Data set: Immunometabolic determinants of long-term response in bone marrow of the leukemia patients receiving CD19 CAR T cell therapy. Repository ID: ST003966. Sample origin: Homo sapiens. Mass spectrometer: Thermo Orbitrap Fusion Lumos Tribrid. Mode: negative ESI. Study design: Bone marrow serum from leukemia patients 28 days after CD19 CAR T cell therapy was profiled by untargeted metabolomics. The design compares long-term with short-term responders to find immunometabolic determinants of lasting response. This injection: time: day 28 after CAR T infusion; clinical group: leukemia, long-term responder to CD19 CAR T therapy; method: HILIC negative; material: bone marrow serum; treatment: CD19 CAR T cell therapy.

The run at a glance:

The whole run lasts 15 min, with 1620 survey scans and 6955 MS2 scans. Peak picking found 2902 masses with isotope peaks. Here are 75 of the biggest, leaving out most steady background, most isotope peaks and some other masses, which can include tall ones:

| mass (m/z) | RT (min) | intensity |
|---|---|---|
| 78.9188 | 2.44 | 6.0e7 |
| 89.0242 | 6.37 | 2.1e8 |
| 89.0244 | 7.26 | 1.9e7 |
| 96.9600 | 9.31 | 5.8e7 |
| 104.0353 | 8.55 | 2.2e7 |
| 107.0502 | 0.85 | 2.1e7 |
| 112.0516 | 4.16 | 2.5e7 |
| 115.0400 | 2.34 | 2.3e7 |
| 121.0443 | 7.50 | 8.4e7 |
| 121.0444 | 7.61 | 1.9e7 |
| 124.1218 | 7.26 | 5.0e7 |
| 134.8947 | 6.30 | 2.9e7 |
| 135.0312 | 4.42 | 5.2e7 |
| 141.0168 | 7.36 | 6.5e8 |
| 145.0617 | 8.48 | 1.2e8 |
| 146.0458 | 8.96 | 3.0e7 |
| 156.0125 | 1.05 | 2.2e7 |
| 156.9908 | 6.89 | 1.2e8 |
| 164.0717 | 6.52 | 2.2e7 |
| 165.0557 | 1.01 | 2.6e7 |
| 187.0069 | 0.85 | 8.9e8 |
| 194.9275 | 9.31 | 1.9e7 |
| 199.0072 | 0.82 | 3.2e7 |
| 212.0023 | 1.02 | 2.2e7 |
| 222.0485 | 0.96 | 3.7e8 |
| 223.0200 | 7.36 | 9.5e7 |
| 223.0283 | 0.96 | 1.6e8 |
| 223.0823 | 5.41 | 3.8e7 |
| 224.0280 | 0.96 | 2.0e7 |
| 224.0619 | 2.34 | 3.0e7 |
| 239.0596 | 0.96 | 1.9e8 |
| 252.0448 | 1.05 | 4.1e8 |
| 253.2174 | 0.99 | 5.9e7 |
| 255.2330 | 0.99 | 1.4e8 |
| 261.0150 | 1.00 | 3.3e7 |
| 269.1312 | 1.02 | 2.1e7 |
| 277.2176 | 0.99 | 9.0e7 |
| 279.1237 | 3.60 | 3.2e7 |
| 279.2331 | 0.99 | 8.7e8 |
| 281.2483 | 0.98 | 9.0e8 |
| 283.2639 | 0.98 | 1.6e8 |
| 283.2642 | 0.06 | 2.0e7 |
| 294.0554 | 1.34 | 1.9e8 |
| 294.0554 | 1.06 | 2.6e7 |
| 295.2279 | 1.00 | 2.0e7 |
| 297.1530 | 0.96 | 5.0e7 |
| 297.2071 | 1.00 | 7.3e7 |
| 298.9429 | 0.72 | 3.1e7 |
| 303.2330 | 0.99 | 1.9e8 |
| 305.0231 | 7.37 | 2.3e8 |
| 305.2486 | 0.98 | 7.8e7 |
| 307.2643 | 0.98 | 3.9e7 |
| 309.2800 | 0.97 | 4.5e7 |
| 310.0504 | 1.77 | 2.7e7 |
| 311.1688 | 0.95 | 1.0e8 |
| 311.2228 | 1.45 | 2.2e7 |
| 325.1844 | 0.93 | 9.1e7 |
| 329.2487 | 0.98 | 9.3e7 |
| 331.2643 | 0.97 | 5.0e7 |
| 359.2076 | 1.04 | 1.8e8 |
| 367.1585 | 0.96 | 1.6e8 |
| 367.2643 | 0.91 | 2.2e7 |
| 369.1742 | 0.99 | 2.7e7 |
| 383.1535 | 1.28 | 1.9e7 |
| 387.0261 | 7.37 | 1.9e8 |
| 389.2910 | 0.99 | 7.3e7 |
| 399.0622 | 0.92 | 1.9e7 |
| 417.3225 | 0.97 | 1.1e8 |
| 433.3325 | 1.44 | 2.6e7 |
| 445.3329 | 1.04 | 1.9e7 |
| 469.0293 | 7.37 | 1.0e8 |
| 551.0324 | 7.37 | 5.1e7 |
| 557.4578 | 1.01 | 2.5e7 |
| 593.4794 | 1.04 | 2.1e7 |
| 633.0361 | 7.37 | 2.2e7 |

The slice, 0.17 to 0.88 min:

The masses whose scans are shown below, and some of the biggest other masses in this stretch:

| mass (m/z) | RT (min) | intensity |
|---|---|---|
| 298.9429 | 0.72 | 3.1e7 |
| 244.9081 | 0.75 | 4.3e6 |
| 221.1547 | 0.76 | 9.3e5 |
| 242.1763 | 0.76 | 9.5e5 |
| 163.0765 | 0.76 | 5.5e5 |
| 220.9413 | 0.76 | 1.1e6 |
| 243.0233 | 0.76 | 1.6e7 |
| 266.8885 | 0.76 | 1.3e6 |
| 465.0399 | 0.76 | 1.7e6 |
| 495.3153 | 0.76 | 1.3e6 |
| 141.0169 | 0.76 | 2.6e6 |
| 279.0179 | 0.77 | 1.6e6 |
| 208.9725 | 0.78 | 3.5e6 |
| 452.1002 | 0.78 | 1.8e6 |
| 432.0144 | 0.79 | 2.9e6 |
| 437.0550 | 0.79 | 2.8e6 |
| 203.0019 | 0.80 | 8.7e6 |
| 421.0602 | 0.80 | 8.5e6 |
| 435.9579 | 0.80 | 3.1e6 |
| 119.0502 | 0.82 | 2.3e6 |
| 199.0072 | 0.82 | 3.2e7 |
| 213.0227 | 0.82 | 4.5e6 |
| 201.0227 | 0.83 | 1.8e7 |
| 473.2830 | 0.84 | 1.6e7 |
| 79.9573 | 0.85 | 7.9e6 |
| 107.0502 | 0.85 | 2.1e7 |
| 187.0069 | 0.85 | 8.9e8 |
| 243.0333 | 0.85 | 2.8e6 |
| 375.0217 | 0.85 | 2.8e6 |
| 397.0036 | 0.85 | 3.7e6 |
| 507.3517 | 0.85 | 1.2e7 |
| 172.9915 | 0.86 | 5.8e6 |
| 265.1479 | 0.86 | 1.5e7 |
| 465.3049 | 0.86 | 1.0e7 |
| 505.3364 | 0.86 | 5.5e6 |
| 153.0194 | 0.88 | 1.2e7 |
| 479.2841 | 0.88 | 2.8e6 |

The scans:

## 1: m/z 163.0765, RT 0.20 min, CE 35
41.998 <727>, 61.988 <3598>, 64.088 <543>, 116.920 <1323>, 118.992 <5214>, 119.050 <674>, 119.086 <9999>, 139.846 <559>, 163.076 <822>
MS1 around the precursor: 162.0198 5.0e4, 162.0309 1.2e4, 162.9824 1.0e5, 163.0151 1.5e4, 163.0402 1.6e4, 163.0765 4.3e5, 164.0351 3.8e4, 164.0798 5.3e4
Ion formula C10H11O2-; adduct and structure open. Some main peaks are unassigned, so the spectrum may be mixed.

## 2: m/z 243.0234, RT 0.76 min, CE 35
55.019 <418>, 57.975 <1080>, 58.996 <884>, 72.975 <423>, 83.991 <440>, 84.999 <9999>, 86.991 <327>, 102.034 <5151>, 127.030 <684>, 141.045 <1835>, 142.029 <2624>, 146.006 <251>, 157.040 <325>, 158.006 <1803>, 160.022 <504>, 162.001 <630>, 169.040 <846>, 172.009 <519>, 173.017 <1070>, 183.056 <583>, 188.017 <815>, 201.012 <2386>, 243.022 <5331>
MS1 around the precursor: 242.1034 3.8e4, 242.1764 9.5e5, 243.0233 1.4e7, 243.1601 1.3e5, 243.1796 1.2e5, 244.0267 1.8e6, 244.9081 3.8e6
Ion C12H7N2O2S-, likely [M-H]- of C12H8N2O2S; structure open.
Peaks: 243.022 precursor; 188.017 C10H6NOS- (loss of C2HNO); 183.056 C11H7N2O- (loss of COS); 173.017 C9H5N2S- (loss of C3H2O2); 160.022 C9H6NS- (loss of C3HNO2); 141.045 C9H5N2-; 102.034 C7H4N-; 83.991 C3H2NS-; 72.975 C2HOS-; 57.975 CNS-

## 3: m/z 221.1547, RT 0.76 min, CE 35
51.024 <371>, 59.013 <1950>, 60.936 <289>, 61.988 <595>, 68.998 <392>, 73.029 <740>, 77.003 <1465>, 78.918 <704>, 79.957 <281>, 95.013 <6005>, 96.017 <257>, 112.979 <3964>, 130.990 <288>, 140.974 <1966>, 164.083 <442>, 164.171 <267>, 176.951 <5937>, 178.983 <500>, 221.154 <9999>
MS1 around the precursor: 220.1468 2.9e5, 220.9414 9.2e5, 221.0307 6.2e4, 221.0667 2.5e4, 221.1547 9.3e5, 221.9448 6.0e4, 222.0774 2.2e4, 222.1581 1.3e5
Ion C14H21O2-, likely [M-H]- of C14H22O2; structure open. The spectrum may be mixed.

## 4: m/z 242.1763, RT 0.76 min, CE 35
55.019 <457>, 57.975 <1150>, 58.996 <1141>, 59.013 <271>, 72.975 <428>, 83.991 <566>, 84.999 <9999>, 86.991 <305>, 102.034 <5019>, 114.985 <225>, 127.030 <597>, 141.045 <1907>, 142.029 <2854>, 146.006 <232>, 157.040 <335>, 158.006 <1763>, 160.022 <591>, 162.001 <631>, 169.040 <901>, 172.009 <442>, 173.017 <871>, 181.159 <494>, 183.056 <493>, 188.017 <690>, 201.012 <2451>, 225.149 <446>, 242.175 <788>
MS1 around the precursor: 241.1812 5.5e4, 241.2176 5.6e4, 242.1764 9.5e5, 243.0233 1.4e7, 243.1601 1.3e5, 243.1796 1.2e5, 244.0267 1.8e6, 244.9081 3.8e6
Ion formula C13H24NO3-; adduct and structure open. A better scan would help confirm this. Some main peaks are unassigned, so the spectrum may be mixed.

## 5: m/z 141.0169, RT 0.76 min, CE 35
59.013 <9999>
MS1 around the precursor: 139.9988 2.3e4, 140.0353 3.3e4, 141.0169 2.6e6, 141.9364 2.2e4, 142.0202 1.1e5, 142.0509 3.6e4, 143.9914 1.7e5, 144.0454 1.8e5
Ion formula C4H6NaO4-; adduct and structure open. Another ion of the same compound would help confirm this.
Peaks: 59.013 C2H3O2- (loss of C2H3NaO2)

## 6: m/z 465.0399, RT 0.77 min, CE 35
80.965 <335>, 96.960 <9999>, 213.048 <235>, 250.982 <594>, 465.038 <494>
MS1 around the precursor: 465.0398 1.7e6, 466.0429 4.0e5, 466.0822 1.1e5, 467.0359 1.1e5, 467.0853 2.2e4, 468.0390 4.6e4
Reads as inorganic or metal-containing ion.

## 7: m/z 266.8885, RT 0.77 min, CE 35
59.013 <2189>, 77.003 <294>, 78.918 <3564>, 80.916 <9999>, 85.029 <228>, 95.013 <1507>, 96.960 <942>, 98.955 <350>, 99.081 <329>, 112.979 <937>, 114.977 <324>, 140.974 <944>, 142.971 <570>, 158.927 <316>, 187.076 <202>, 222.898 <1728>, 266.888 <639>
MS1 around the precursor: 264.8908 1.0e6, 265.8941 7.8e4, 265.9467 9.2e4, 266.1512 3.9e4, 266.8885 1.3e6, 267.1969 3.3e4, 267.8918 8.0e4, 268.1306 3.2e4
Reads as inorganic or metal-containing ion.

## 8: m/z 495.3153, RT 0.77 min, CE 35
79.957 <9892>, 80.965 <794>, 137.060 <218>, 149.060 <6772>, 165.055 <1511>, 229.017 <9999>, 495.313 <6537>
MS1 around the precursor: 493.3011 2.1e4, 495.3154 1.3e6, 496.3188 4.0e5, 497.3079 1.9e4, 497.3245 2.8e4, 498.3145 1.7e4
Ion C28H47O5S-, likely [M-H]- of C28H48O5S; structure open. Likely class: Prenol lipids.
Peaks: 495.313 precursor; 229.017 C9H9O5S-; 165.055 C9H9O3-; 149.060 C9H9O2-; 80.965 HO3S-

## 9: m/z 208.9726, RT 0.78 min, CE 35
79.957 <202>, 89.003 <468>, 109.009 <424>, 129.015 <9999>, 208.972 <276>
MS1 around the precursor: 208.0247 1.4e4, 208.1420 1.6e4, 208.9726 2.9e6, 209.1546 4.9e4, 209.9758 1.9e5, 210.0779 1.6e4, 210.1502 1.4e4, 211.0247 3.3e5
Ion C6H3F2O4S-, likely [M-H]- of C6H4F2O4S; structure open. Likely class: Organic sulfuric acids and derivatives.
Possible structures for C6H4F2O4S [M-H]- (probability): 0.11 (2,6-difluorophenyl) hydrogen sulfate, O=S(=O)(O)Oc1c(F)cccc1F; 0.07 (2,4-difluorophenyl) hydrogen sulfate, O=S(=O)(O)Oc1ccc(F)cc1F; 0.82 something else
Peaks: 208.972 precursor; 129.015 C6H3F2O- (loss of SO3)

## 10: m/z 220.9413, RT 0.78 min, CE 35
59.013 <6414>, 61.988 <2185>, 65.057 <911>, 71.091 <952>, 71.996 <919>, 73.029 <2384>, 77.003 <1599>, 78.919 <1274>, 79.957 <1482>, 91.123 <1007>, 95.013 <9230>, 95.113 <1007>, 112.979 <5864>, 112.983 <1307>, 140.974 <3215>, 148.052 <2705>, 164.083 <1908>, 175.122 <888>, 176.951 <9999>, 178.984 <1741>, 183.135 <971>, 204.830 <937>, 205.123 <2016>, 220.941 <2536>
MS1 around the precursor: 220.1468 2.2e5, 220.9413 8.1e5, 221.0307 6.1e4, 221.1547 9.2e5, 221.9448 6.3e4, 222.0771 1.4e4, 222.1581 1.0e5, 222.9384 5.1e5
Ion formula C7H3Cl2O4-; adduct and structure open. Likely class: Benzene and substituted derivatives.
Peaks: 220.941 precursor; 176.951 C6H3Cl2O2- (loss of CO2); 112.979 C5H2ClO-; 95.013 C5H3O2-

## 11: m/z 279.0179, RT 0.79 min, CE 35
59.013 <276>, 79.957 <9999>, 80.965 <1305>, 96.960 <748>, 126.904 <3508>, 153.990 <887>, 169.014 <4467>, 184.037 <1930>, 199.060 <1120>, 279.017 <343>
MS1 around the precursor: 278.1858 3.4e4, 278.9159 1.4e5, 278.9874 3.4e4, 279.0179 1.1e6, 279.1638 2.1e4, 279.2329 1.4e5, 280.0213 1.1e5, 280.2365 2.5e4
Ion C9H11O8S-, likely [M-H]- of C9H12O8S; structure open. Likely class: Organic sulfuric acids and derivatives.
Peaks: 279.017 precursor; 199.060 C9H11O5- (loss of SO3); 184.037 C8H8O5-•; 169.014 C7H5O5-; 96.960 HO4S-; 80.965 HO3S-

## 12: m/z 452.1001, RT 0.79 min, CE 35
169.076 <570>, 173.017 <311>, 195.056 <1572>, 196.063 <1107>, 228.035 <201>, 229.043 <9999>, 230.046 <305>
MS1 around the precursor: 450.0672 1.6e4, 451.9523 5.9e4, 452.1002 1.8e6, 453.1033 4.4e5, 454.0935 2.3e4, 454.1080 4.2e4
Best ion formula, uncertain: C22H16F2N5O2S-.

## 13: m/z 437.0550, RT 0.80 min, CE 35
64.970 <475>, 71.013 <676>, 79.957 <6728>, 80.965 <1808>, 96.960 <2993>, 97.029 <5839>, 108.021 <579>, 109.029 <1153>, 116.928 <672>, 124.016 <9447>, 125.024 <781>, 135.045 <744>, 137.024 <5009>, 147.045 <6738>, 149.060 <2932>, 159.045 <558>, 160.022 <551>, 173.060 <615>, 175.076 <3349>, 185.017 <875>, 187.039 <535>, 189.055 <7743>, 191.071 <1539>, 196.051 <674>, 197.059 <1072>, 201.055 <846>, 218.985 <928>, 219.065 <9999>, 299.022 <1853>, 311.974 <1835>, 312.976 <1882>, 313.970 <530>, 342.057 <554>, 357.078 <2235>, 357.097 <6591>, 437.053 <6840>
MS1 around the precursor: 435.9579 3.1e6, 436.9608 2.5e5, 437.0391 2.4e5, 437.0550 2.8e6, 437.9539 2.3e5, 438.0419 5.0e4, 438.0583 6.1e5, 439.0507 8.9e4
Ion C19H17O10S-, likely [M-H]- of C19H18O10S; structure open.
Peaks: 437.053 precursor; 357.097 C19H17O7- (loss of SO3); 299.022 C12H11O7S-; 219.065 C12H11O4-; 201.055 C12H9O3-; 191.071 C11H11O3-; 189.055 C11H9O3-; 187.039 C11H7O3-; 175.076 C11H11O2-; 173.060 C11H9O2-; 159.045 C10H7O2-; 149.060 C9H9O2-; 147.045 C9H7O2-; 137.024 C7H5O3-; 135.045 C8H7O2-; 125.024 C6H5O3-; 124.016 C6H4O3-•; 109.029 C6H5O2-; 97.029 C5H5O2-; 96.960 HO4S-; 80.965 HO3S-; 71.013 C3H3O2-; 64.970 HO2S-

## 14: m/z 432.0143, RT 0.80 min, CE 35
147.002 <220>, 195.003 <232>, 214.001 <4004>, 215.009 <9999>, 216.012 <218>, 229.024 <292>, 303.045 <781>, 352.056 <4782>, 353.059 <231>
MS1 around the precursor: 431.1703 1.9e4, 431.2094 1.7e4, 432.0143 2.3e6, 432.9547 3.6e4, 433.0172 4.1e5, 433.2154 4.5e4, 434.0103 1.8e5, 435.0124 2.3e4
Ion C15H12F2N3O6S2-, likely [M-H]- of C15H13F2N3O6S2; structure open. Likely class: Benzimidazoles.
Possible structures for C15H13F2N3O6S2 [M-H]- (probability): 0.16 COc1c(OS(=O)(=O)O)ccnc1CSc1nc2ccc(OC(F)F)cc2[nH]1 (in silico); 0.84 something else
Peaks: 352.056 C15H12F2N3O3S- (loss of SO3)

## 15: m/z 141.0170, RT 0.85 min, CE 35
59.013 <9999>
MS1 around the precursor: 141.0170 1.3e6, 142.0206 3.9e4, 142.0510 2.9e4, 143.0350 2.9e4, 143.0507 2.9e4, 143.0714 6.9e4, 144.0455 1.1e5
Ion formula C4H6NaO4-; adduct and structure open. Another ion of the same compound would help confirm this.
Peaks: 59.013 C2H3O2- (loss of C2H3NaO2)

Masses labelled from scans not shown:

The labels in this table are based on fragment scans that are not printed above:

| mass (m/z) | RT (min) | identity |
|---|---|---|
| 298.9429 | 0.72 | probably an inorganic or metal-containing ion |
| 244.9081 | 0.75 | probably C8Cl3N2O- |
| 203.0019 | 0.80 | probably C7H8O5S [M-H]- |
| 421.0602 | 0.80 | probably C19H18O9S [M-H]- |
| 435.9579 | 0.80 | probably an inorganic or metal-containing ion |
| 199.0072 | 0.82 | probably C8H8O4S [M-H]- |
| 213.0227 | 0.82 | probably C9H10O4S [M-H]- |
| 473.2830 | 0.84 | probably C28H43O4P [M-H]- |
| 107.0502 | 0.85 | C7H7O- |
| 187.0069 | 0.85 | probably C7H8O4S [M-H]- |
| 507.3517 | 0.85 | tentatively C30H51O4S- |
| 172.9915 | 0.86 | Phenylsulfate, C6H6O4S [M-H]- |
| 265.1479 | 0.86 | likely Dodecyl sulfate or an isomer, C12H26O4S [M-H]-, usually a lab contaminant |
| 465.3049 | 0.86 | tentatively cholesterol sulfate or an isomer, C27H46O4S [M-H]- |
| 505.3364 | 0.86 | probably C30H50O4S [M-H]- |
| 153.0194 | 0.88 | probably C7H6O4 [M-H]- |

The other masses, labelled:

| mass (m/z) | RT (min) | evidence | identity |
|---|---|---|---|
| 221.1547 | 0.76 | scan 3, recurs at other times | probably C14H22O2 [M-H]- (the spectrum may be mixed) (perhaps background, or a peak's tail) |
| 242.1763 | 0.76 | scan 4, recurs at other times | probably C13H24NO3- (the spectrum may be mixed) (perhaps background, or a peak's tail) |
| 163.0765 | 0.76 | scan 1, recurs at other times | probably C10H11O2- (the spectrum may be mixed) (perhaps background, or a peak's tail) |
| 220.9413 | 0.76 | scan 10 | C7H3Cl2O4- |
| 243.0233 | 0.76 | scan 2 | probably C12H8N2O2S [M-H]- |
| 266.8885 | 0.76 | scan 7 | probably an inorganic or metal-containing ion |
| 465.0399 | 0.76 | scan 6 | probably an inorganic or metal-containing ion |
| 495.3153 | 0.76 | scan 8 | probably C28H48O5S [M-H]- |
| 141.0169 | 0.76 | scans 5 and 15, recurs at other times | probably C4H6NaO4- (perhaps background, or a peak's tail) |
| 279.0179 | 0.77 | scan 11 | probably C9H12O8S [M-H]- |
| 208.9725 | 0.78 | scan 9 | probably C6H4F2O4S [M-H]- |
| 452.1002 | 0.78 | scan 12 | tentatively C22H16F2N5O2S- |
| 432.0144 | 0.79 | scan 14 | probably C15H13F2N3O6S2 [M-H]- |
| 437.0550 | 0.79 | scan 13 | probably C19H18O10S [M-H]- |
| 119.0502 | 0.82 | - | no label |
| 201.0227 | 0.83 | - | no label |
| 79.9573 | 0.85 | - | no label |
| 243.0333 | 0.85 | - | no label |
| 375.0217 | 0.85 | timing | probably [2M-H]- of the molecule that gives 187.0069 (C7H8O4S) |
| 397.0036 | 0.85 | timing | probably [2M+Na-2H]- of the molecule that gives 187.0069 (C7H8O4S) |
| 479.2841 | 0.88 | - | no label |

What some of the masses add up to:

- At 0.85 min, 3 masses probably come from one molecule, C7H8O4S: 187.0069 [M-H]-, 375.0217 [2M-H]- and 397.0036 [2M+Na-2H]-.